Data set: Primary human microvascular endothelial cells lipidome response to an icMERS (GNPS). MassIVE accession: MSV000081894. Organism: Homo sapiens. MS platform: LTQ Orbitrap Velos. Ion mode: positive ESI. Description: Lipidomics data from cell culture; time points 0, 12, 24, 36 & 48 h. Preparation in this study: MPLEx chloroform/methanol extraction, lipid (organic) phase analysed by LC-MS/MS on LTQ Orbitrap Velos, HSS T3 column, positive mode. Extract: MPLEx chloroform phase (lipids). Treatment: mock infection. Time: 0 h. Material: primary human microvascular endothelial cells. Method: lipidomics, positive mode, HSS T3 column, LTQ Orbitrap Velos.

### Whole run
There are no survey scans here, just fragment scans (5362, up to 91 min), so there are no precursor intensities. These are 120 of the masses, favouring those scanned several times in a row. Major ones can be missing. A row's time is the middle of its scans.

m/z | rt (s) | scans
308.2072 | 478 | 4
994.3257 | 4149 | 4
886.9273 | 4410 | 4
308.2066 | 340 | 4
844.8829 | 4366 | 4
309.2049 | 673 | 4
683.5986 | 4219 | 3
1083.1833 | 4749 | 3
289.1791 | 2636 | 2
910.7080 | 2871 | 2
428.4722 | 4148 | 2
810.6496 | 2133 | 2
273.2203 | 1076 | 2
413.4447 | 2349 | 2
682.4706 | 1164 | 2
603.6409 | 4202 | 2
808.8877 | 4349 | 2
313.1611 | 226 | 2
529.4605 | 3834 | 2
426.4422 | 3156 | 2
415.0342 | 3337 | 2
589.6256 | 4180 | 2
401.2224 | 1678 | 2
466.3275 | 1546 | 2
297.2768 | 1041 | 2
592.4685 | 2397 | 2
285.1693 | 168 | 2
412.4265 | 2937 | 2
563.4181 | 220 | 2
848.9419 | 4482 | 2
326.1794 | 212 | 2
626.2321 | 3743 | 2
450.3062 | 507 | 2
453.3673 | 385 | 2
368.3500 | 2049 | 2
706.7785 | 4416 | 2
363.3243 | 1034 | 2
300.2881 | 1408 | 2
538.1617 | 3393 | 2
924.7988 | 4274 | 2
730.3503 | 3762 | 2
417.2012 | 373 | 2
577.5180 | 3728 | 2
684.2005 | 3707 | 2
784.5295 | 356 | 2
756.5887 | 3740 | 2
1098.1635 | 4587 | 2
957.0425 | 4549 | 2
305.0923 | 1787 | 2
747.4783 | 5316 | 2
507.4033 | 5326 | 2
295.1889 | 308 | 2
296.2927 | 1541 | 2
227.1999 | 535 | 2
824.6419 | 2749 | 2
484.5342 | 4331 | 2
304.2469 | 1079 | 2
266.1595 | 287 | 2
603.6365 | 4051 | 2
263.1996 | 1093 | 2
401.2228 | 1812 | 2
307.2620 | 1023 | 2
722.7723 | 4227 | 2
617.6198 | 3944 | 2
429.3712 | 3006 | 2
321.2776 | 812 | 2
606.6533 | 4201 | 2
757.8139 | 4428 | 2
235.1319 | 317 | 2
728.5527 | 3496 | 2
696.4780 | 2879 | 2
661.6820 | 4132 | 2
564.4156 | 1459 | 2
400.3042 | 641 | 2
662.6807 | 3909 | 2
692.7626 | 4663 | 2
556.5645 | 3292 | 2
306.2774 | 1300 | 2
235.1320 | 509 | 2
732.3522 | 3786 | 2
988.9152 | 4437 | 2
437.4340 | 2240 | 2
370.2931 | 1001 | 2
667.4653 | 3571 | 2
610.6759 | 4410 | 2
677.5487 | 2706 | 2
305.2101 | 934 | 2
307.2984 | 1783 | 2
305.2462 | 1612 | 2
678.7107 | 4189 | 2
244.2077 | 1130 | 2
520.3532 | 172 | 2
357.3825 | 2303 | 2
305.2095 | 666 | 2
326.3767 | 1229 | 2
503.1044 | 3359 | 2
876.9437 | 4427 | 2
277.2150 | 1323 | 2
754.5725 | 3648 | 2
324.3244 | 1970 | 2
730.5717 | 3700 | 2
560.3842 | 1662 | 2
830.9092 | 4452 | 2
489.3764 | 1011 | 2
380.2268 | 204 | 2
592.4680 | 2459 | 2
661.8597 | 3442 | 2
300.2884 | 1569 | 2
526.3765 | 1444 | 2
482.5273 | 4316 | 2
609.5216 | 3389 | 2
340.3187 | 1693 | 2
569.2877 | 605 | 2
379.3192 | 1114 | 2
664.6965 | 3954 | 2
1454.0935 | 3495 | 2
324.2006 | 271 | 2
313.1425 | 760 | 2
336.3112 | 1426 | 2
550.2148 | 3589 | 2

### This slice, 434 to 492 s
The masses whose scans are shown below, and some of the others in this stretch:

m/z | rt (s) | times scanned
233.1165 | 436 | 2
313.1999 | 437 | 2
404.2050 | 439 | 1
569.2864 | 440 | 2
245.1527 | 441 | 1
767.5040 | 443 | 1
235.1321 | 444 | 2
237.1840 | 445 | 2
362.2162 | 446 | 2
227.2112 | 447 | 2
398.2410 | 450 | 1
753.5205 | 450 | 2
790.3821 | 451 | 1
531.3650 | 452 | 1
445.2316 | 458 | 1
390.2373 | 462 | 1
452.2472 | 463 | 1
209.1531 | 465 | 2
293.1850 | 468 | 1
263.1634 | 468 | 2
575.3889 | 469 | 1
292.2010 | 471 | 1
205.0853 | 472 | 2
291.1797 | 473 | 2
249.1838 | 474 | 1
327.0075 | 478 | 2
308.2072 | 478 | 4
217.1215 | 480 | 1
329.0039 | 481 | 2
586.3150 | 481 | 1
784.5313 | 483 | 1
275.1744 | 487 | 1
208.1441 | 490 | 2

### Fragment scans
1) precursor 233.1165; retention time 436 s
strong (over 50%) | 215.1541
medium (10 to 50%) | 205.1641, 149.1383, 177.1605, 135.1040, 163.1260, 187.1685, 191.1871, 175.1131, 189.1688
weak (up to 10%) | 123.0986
Composition C14H17O3+; not identified further. This scan alone may not settle the call. Much of the strong signal is not assigned to this ion.

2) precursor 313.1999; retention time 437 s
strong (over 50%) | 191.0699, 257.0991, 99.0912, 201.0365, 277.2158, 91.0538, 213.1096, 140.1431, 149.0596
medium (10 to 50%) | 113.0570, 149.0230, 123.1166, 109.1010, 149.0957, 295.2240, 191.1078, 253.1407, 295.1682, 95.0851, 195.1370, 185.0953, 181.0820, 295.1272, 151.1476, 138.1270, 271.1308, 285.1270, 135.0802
Neutral losses: C6H10O5 to 151.1476. Tentative composition C17H29O5+. The call may need more than this one scan.

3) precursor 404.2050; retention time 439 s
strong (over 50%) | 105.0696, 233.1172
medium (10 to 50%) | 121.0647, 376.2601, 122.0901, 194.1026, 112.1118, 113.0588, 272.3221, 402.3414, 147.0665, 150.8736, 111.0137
Fragments with one fitting formula: 121.0647 C8H9O+, 112.1118 C7H14N+, 105.0696 C8H9+. Tentative formulas, best first: C22H30NO6+ 0.58.

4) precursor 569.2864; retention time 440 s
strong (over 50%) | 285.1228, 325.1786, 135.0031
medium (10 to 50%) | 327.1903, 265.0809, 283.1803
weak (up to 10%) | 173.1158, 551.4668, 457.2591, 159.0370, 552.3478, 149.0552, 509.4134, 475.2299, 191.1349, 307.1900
Tentative composition C36H41O6+. This scan alone may not settle the call. Much of the strong signal is not assigned to this ion.

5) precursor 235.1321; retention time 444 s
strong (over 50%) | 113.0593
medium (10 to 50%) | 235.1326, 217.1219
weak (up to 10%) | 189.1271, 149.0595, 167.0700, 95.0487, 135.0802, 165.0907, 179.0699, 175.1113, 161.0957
Composition C14H19O3+; not identified further.

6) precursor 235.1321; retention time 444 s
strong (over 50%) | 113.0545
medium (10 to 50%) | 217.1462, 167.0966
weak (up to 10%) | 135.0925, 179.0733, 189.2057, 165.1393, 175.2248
Composition C14H19O3+; not identified further. This scan alone may not settle the call. Much of the strong signal is not assigned to this ion.

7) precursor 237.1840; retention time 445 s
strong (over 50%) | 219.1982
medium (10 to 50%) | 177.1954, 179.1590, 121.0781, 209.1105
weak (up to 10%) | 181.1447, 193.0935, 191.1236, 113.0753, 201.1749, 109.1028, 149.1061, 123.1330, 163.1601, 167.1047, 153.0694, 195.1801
Composition C15H25O2+; not identified further. This scan alone may not settle the call. Much of the strong signal is not assigned to this ion.

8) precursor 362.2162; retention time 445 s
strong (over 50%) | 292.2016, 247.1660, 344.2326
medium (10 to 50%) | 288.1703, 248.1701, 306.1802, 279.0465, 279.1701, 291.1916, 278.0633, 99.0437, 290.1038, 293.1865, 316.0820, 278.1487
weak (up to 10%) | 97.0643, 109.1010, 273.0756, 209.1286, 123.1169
Fragments with one fitting formula: 123.1169 C9H15+, 109.1010 C8H13+.

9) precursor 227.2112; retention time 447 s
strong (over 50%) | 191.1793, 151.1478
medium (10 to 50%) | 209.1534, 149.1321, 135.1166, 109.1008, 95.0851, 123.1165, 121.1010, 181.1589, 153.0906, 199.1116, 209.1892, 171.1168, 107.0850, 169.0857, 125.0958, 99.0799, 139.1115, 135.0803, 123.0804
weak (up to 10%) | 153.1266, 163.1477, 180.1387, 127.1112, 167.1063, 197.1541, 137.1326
Fragments with one fitting formula: 151.1478 C11H19+, 137.1326 C10H17+, 123.1165 C9H15+, 109.1008 C8H13+, 95.0851 C7H11+.

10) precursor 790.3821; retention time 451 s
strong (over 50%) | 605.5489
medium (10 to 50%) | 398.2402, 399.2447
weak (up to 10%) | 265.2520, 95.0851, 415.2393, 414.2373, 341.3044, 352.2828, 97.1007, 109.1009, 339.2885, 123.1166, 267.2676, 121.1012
Fragments with one fitting formula: 109.1009 C8H13+, 97.1007 C7H13+, 95.0851 C7H11+.

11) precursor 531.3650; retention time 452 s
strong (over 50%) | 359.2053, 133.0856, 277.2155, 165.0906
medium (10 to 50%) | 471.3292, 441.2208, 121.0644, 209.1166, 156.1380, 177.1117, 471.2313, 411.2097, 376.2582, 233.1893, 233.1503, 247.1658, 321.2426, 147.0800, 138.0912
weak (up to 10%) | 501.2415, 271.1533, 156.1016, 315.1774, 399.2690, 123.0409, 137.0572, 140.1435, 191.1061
Tentative composition C27H51N2O8+.
Structure candidates for C27H47NO8 [M+NH4]+, most likely first: CC(C)(C)CC(C)(C)c1ccc(OCCOCCOCCOCCOCCOCCOC(N)=O)cc1 (in silico) 0.20 | none of these 0.80

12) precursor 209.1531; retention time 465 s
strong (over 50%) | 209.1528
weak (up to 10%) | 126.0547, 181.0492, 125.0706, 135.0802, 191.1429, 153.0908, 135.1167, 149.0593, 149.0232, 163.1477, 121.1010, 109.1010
Neutral losses: H2O to 191.1429, CH2O2 to 163.1477, C4H8 to 153.0908. Likely formula C13H20O2 ([M+H]+, ion C13H21O2+).

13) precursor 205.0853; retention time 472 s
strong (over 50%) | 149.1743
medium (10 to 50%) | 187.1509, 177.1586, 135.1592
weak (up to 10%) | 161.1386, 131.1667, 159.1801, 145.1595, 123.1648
Tentative composition C12H13O3+. This scan alone may not settle the call. Much of the strong signal is not assigned to this ion.

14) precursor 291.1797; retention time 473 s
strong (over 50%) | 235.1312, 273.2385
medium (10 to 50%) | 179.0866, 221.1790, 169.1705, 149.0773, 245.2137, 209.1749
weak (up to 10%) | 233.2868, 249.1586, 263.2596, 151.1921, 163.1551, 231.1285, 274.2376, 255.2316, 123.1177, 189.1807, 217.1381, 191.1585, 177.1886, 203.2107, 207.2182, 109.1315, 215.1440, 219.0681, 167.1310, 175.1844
Fragments with one fitting formula: 169.1705 C10H21N2+, 163.1551 C6H19N4O+.

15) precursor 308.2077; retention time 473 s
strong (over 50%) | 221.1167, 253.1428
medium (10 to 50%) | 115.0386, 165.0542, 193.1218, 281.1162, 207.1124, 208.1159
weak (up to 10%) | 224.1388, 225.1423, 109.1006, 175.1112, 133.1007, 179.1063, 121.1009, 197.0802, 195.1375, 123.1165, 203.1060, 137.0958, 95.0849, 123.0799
Fragments with one fitting formula: 133.1007 C10H13+, 121.1009 C9H13+, 109.1006 C8H13+.

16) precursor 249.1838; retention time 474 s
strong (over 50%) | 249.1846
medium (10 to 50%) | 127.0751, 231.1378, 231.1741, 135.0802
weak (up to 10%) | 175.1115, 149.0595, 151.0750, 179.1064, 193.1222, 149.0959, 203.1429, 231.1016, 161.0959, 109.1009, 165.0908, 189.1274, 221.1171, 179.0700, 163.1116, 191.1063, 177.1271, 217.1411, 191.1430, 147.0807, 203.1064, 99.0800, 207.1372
Likely formula C16H24O2 ([M+H]+, ion C16H25O2+).

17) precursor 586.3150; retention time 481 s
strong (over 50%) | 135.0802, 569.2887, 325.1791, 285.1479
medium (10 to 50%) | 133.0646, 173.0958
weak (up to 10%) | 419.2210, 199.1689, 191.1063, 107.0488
Composition C36H44NO6+; not identified further. Class: Benzene and substituted derivatives.

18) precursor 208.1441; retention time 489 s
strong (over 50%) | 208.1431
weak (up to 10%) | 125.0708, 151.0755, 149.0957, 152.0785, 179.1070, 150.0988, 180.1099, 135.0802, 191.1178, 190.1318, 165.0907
Neutral losses: NH3 to 191.1178. Likely formula C11H17N3O ([M+H]+, ion C11H18N3O+).

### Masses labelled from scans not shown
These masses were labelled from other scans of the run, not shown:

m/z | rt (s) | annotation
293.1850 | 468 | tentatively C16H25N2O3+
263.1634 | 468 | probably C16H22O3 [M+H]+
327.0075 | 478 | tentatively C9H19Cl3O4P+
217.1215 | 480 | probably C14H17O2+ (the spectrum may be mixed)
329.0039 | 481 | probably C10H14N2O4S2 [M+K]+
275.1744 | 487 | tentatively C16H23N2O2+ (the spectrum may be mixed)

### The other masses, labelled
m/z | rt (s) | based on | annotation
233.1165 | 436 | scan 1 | probably C14H17O3+ (the spectrum may be mixed)
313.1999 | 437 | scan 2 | tentatively C17H29O5+
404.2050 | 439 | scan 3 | not assigned
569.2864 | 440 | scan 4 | tentatively C36H41O6+ (the spectrum may be mixed)
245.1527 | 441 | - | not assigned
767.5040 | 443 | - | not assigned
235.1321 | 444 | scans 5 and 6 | C14H19O3+
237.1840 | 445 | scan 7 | probably C15H25O2+ (the spectrum may be mixed)
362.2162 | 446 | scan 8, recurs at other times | not assigned (perhaps background, or a peak's tail)
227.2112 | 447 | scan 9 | not assigned
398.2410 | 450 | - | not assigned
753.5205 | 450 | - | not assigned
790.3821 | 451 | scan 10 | not assigned
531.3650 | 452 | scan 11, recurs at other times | tentatively C27H51N2O8+ (perhaps background, or a peak's tail)
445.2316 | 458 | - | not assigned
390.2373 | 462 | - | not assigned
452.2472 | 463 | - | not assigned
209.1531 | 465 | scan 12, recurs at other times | probably C13H20O2 [M+H]+ (perhaps background, or a peak's tail)
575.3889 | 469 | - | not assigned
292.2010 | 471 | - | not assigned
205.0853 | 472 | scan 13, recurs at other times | tentatively C12H13O3+ (the spectrum may be mixed) (perhaps background, or a peak's tail)
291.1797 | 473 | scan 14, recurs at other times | not assigned (perhaps background, or a peak's tail)
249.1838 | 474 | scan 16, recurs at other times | probably C16H24O2 [M+H]+ (perhaps background, or a peak's tail)
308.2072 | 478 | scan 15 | not assigned
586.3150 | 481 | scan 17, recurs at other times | C36H44NO6+ (perhaps background, or a peak's tail)
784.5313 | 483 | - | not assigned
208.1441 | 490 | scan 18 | probably C11H17N3O [M+H]+